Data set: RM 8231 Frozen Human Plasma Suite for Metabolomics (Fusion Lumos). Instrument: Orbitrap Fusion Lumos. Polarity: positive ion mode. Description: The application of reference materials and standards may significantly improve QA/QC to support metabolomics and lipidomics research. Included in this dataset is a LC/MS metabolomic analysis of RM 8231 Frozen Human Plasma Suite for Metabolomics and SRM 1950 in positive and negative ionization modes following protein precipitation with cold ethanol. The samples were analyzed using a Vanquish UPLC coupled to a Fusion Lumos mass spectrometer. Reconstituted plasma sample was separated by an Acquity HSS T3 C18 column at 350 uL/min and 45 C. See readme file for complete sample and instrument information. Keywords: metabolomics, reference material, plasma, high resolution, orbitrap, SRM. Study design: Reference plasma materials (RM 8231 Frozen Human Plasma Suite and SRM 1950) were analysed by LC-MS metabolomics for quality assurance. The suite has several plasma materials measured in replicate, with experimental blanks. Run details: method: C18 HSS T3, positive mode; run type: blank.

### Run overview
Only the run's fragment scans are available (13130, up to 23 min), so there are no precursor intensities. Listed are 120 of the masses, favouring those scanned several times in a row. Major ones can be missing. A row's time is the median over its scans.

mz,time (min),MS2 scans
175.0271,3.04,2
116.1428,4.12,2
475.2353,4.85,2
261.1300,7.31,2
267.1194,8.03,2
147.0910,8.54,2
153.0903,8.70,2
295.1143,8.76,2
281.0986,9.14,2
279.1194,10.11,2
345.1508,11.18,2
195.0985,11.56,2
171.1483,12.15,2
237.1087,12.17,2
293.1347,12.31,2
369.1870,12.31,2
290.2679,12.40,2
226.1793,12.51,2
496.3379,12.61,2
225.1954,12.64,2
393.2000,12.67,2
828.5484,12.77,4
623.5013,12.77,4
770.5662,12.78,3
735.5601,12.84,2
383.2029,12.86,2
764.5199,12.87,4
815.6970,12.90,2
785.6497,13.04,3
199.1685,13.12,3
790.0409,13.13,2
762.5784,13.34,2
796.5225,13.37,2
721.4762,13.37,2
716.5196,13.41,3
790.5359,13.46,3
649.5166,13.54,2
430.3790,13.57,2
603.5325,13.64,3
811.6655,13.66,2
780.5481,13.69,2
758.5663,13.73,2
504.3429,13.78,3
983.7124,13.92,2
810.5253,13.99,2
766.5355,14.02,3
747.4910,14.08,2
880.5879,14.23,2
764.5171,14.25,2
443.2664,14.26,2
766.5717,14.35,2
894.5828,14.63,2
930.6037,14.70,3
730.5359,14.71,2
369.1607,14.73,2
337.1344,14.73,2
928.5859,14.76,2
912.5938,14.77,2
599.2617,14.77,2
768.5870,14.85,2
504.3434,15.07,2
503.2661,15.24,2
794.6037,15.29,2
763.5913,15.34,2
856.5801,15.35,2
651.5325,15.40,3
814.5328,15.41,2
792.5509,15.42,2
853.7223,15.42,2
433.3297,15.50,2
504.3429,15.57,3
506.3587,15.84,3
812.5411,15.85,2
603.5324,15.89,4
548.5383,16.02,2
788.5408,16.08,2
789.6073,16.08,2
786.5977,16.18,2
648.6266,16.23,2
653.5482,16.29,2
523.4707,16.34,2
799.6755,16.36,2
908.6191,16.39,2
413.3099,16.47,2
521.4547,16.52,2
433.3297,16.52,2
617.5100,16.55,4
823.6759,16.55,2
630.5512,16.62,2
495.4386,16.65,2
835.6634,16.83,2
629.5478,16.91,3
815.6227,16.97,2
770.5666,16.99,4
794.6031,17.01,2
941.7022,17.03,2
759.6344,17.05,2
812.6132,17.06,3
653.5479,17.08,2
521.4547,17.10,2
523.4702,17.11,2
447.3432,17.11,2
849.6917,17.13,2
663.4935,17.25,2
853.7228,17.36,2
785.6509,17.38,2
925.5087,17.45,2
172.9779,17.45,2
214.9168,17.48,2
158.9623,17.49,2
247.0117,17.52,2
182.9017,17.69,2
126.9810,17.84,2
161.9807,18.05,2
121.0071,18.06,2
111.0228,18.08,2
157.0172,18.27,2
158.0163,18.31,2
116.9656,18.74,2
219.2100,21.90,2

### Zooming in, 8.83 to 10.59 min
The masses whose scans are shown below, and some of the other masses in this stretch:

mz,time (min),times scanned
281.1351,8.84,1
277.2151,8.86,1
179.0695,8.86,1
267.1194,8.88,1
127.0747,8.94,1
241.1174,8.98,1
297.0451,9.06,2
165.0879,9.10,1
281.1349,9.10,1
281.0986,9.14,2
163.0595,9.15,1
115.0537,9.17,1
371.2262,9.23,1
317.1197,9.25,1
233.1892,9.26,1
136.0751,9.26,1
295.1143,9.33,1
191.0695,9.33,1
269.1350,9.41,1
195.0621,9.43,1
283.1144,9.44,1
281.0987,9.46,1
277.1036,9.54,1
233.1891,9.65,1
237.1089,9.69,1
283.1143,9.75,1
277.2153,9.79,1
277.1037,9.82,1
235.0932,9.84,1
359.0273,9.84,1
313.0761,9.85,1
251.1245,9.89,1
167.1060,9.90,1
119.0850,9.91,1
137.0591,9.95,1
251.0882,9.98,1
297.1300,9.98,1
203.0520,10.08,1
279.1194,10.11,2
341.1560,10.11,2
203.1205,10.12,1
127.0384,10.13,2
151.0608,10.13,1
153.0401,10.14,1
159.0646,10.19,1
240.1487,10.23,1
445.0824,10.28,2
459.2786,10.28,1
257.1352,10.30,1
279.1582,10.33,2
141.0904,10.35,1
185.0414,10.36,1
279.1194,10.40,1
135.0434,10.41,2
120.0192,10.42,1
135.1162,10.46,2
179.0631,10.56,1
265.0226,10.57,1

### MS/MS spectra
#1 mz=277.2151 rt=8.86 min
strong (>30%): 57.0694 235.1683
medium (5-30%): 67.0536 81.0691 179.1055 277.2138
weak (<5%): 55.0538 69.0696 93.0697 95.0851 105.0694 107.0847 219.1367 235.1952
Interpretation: The ion is C18H29O2+.
Peak formulas, by exact mass: 277.2138 C18H29O2+ (precursor); 235.1683 C15H23O2+ loss of C3H6; 219.1367 C14H19O2+ loss of C4H10; 179.1055 C11H15O2+ loss of C7H14; 107.0847 C8H11+; 95.0851 C7H11+; 81.0691 C6H9+; 67.0536 C5H7+; 57.0694 C4H9+

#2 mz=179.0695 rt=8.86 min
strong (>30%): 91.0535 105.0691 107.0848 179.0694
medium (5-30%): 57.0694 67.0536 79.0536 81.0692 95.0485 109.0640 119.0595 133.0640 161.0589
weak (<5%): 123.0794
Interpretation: The ion is C10H11O3+.
Peak formulas, by exact mass: 179.0694 C10H11O3+ (precursor); 161.0589 C10H9O2+ loss of H2O; 133.0640 C9H9O+ loss of CH2O2; 123.0794 C8H11O+ loss of C2O2; 109.0640 C7H9O+ loss of C3H2O2; 107.0848 C8H11+ loss of C2O3; 105.0691 C8H9+ loss of C2H2O3; 95.0485 C6H7O+ loss of C4H4O2; 91.0535 C7H7+ loss of C3H4O3; 81.0692 C6H9+ loss of C4H2O3; 79.0536 C6H7+; 67.0536 C5H7+

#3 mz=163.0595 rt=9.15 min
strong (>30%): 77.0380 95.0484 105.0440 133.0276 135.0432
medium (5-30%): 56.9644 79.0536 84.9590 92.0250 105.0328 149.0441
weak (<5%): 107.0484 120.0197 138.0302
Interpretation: The ion is C6H11O5+. This ion alone may not settle the call.

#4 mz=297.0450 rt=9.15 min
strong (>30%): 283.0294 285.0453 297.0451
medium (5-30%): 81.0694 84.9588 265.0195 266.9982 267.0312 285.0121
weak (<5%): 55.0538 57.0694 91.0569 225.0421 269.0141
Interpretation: Formula candidates: C10H9N4O7+ 0.10. Fragments with one fitting formula: 81.0694 C6H9+, 57.0694 C4H9+.

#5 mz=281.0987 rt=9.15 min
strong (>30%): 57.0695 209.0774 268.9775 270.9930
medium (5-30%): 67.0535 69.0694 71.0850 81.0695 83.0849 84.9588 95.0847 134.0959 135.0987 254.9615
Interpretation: Reads as calcium adduct ion (CaC12H21N2OS+). This scan alone may not settle the call.

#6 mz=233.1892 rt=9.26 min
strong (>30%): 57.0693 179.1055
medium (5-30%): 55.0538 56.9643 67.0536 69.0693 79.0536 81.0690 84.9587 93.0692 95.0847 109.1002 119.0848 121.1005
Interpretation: The ion is C16H25O+.
Peak formulas, by exact mass: 121.1005 C9H13+; 119.0848 C9H11+; 109.1002 C8H13+; 95.0847 C7H11+; 93.0692 C7H9+; 81.0690 C6H9+; 79.0536 C6H7+; 69.0693 C5H9+; 67.0536 C5H7+; 57.0693 C4H9+; 55.0538 C4H7+

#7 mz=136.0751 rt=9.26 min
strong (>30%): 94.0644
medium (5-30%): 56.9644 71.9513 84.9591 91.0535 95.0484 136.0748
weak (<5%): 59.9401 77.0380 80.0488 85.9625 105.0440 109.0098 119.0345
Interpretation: The ion is C8H10NO+.
Peak formulas, by exact mass: 136.0748 C8H10NO+ (precursor); 95.0484 C6H7O+ loss of C2H3N; 94.0644 C6H8N+ loss of C2H2O; 91.0535 C7H7+ loss of CH3NO; 80.0488 C5H6N+ loss of C3H4O

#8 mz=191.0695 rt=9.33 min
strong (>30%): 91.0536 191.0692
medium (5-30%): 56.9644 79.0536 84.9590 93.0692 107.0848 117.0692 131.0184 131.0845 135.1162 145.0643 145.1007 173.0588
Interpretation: The ion is C11H11O3+.
Peak formulas, by exact mass: 191.0692 C11H11O3+ (precursor); 173.0588 C11H9O2+ loss of H2O; 145.0643 C10H9O+ loss of CH2O2; 117.0692 C9H9+ loss of C2H2O3; 107.0848 C8H11+ loss of C3O3; 93.0692 C7H9+ loss of C4H2O3; 91.0536 C7H7+; 79.0536 C6H7+

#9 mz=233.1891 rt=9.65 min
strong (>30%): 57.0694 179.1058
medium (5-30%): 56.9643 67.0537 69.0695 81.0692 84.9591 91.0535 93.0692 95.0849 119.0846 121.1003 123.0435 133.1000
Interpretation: The ion is C16H25O+.
Peak formulas, by exact mass: 133.1000 C10H13+; 121.1003 C9H13+; 119.0846 C9H11+; 95.0849 C7H11+; 93.0692 C7H9+; 91.0535 C7H7+; 81.0692 C6H9+; 69.0695 C5H9+; 67.0537 C5H7+; 57.0694 C4H9+

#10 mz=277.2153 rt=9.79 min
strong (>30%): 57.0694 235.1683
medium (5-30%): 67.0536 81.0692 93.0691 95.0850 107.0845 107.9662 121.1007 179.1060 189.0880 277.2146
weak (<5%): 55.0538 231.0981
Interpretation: The ion is C18H29O2+.
Peak formulas, by exact mass: 277.2146 C18H29O2+ (precursor); 235.1683 C15H23O2+ loss of C3H6; 179.1060 C11H15O2+ loss of C7H14; 121.1007 C9H13+; 107.0845 C8H11+; 95.0850 C7H11+; 93.0691 C7H9+; 81.0692 C6H9+; 67.0536 C5H7+; 57.0694 C4H9+; 55.0538 C4H7+

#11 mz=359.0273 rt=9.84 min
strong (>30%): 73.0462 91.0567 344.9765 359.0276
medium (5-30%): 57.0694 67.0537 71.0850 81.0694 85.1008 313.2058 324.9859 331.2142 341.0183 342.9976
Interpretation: Fragments with one fitting formula: 85.1008 C6H13+, 81.0694 C6H9+, 71.0850 C5H11+, 67.0537 C5H7+, 57.0694 C4H9+.

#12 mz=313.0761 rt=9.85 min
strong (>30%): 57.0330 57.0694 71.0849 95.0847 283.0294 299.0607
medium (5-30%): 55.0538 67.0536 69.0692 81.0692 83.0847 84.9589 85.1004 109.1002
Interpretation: Fragments with one fitting formula: 109.1002 C8H13+, 95.0847 C7H11+, 85.1004 C6H13+, 83.0847 C6H11+, 81.0692 C6H9+, 71.0849 C5H11+, 69.0692 C5H9+, 67.0536 C5H7+, 57.0694 C4H9+, 57.0330 C3H5O+, 55.0538 C4H7+.

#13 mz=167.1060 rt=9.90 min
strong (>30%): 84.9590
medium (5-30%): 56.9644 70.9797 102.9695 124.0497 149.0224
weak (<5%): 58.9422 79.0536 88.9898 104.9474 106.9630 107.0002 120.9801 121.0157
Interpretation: C10H15O2+; most likely C10H14O2 as [M+H]+. No structure assigned. Some main peaks are unassigned, so the spectrum may be mixed.

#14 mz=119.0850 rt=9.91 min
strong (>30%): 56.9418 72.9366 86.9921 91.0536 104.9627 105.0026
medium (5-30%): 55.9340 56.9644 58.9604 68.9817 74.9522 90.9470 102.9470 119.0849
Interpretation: The ion is C9H11+. Possibly formed in the source. Some main peaks are unassigned, so the spectrum may be mixed.

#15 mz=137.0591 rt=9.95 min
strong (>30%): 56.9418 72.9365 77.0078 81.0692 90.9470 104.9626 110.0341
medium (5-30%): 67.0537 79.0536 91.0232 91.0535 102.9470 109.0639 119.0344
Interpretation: Tentative composition C8H9O2+. This spectrum alone may not be enough to confirm it. Some main peaks are unassigned, so the spectrum may be mixed.

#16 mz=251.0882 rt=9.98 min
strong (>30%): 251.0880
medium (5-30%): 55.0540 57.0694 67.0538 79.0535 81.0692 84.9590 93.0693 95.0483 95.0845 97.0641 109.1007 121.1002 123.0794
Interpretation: C11H16NaO5+; most likely C11H16O5 as [M+Na]+. No structure assigned. This scan alone may not settle the call.
Peak formulas, by exact mass: 251.0880 C11H16NaO5+ (precursor); 123.0794 C8H11O+; 121.1002 C9H13+; 109.1007 C8H13+; 97.0641 C6H9O+; 95.0845 C7H11+; 95.0483 C6H7O+; 93.0693 C7H9+; 81.0692 C6H9+; 79.0535 C6H7+; 67.0538 C5H7+; 57.0694 C4H9+; 55.0540 C4H7+

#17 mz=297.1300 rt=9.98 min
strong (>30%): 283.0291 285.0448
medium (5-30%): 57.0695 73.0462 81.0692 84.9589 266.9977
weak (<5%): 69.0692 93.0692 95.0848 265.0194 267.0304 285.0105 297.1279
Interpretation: Tentative composition C13H22NaO6+. This spectrum alone may not be enough to confirm it. Some main peaks are unassigned, so the spectrum may be mixed.

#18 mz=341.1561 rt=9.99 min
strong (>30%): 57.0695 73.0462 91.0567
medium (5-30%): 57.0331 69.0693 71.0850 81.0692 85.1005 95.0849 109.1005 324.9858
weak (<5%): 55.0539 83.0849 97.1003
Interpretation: Tentative composition C15H26NaO7+. This spectrum alone may not be enough to confirm it. Some main peaks are unassigned, so the spectrum may be mixed.

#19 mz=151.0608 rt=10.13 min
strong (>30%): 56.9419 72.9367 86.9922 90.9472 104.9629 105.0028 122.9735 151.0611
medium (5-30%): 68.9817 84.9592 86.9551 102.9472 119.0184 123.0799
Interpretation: Tentative composition C6H7N4O+. This spectrum alone may not be enough to confirm it. Some main peaks are unassigned, so the spectrum may be mixed.

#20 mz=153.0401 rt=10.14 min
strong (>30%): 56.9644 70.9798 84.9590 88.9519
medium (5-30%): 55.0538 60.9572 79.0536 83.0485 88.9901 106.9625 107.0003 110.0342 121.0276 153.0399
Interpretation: C5H5N4O2+; most likely C5H4N4O2 as [M+H]+. No structure assigned. Some main peaks are unassigned, so the spectrum may be mixed.

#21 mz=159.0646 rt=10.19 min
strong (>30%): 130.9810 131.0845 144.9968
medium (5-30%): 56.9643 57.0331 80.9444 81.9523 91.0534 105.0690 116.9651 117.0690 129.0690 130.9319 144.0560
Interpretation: Tentative composition C7H11O4+. This ion alone may not settle the call. Some main peaks are unassigned, so the spectrum may be mixed.

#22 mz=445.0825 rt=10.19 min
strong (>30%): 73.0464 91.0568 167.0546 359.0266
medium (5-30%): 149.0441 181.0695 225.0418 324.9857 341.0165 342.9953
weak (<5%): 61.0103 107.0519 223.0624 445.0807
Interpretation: Likely siloxane background ion.

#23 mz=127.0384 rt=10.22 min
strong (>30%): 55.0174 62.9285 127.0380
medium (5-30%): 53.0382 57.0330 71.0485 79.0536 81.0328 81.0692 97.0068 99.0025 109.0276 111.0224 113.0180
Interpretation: The ion is C6H7O3+.

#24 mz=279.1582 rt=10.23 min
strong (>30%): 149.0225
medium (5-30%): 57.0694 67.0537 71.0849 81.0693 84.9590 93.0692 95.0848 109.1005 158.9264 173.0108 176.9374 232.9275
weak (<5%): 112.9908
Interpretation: C16H23O4+; most likely C16H22O4 as [M+H]+. No structure assigned. Likely class: Benzene and substituted derivatives.
Possible structures for C16H22O4 [M+H]+ (probability): Dibutyl phthalate, CCCCOC(=O)c1ccccc1C(=O)OCCCC (0.10); Diisobutyl phthalate, CC(C)COC(=O)c1ccccc1C(=O)OCC(C)C (0.05); MEHP, CCCCC(CC)COC(=O)c1ccccc1C(=O)O (0.03); not listed (0.82)
Peak formulas, by exact mass: 149.0225 C8H5O3+; 109.1005 C8H13+; 95.0848 C7H11+; 93.0692 C7H9+; 81.0693 C6H9+; 71.0849 C5H11+; 67.0537 C5H7+; 57.0694 C4H9+

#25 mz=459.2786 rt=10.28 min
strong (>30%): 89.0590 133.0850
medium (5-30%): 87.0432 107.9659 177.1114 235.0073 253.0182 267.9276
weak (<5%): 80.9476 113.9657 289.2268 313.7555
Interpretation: Likely decaethylene glycol, OCCOCCOCCOCCOCCOCCOCCOCCOCCOCCO (C20H42O11, [M+H]+).
Possible structures for C20H42O11 [M+H]+ (probability): decaethylene glycol, OCCOCCOCCOCCOCCOCCOCCOCCOCCOCCO (0.88); not listed (0.12)
Peak formulas, by exact mass: 177.1114 C8H17O4+ (*CCOCCOCCOCCO); 133.0850 C6H13O3+ (*CCOCCOCCO); 89.0590 C4H9O2+ (*CCOCCO); 87.0432 C4H7O2+

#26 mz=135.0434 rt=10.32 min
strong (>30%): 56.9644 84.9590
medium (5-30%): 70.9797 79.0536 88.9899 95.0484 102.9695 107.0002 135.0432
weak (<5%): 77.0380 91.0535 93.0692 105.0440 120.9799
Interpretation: Reads as calcium adduct ion (CaC2H11N2O2+).

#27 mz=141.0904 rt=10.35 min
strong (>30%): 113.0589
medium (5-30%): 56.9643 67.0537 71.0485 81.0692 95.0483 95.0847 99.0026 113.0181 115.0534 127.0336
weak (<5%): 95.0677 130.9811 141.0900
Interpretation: C8H13O2+; most likely C8H12O2 as [M+H]+. No structure assigned.
Possible structures for C8H12O2 [M+H]+ (probability): 3-Ethoxy-2-cyclohexen-1-one, CCOC1=CC(=O)CCC1 (0.10); ethyl hex-5-ynoate, C#CCCCC(=O)OCC (0.04); not listed (0.86)
Peak formulas, by exact mass: 141.0900 C8H13O2+ (precursor); 113.0589 C6H9O2+ loss of C2H4; 95.0847 C7H11+ loss of CH2O2; 95.0483 C6H7O+ loss of C2H6O; 81.0692 C6H9+ loss of C2H4O2; 71.0485 C4H7O+ loss of C4H6O; 67.0537 C5H7+ loss of C3H6O2

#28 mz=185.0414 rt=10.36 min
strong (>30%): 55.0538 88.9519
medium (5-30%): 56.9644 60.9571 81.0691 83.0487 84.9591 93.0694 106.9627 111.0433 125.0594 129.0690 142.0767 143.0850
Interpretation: Tentative composition C6H10NaO5+. This spectrum alone may not be enough to confirm it. Some main peaks are unassigned, so the spectrum may be mixed.

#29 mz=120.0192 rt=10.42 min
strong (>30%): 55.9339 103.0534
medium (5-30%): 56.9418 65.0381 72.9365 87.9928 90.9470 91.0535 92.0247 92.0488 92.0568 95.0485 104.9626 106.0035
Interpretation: Precursor loses CO to 92.0247, CH4O to 87.9928. Fragments with one fitting formula: 65.0381 C5H5+.

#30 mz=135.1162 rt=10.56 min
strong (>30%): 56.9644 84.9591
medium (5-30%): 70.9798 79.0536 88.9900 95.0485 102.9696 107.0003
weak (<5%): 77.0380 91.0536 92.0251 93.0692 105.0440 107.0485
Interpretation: Tentative composition C10H15+. This ion alone may not settle the call. Some main peaks are unassigned, so the spectrum may be mixed.

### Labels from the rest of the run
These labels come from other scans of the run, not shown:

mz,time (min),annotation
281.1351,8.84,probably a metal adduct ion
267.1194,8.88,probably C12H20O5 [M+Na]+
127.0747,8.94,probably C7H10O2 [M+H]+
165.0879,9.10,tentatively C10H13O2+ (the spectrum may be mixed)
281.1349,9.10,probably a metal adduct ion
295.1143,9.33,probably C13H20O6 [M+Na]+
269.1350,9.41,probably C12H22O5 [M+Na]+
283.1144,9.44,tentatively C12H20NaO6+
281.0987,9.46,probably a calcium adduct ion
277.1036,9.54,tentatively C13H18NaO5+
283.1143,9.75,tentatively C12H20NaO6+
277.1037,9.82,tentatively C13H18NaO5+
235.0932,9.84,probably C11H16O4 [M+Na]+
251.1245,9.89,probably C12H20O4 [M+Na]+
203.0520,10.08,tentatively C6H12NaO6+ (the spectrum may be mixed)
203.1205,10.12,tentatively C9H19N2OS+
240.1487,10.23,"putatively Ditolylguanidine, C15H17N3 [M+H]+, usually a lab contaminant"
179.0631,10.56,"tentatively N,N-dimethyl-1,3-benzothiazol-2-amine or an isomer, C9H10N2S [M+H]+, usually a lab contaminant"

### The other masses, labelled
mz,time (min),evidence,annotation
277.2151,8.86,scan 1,C18H29O2+
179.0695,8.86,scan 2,C10H11O3+
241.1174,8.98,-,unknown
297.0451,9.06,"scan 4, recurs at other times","unknown (perhaps background, or a peak's tail)"
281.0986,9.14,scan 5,probably a calcium adduct ion
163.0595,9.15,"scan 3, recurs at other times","probably C6H11O5+ (perhaps background, or a peak's tail)"
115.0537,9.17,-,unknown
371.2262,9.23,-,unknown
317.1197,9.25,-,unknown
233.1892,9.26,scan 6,C16H25O+
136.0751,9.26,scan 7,C8H10NO+
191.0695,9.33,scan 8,C11H11O3+
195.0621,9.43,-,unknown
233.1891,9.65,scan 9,C16H25O+
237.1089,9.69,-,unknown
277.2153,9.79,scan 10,C18H29O2+
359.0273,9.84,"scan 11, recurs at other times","unknown (perhaps background, or a peak's tail)"
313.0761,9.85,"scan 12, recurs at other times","unknown (perhaps background, or a peak's tail)"
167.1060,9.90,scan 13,probably C10H14O2 [M+H]+ (the spectrum may be mixed)
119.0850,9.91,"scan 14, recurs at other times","probably C9H11+ (the spectrum may be mixed) (perhaps background, or a peak's tail)"
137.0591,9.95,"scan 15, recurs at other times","tentatively C8H9O2+ (the spectrum may be mixed) (perhaps background, or a peak's tail)"
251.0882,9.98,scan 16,probably C11H16O5 [M+Na]+
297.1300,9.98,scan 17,tentatively C13H22NaO6+ (the spectrum may be mixed)
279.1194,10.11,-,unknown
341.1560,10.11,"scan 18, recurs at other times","tentatively C15H26NaO7+ (the spectrum may be mixed) (perhaps background, or a peak's tail)"
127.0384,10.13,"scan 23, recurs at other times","probably C6H7O3+ (perhaps background, or a peak's tail)"
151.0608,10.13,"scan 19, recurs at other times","tentatively C6H7N4O+ (the spectrum may be mixed) (perhaps background, or a peak's tail)"
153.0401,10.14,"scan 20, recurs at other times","probably C5H4N4O2 [M+H]+ (the spectrum may be mixed) (perhaps background, or a peak's tail)"
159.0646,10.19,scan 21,tentatively C7H11O4+ (the spectrum may be mixed)
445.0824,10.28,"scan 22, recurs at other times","probably a siloxane background ion (perhaps background, or a peak's tail)"
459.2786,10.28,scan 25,"likely decaethylene glycol, C20H42O11 [M+H]+, usually a lab contaminant"
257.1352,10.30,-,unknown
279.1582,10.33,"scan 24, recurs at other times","probably C16H22O4 [M+H]+ (perhaps background, or a peak's tail)"
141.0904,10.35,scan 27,probably C8H12O2 [M+H]+
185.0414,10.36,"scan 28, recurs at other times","tentatively C6H10NaO5+ (the spectrum may be mixed) (perhaps background, or a peak's tail)"
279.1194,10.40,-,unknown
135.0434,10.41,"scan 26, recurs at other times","probably a calcium adduct ion (perhaps background, or a peak's tail)"
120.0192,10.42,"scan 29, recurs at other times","unknown (perhaps background, or a peak's tail)"
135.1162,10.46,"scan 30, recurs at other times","tentatively C10H15+ (the spectrum may be mixed) (perhaps background, or a peak's tail)"
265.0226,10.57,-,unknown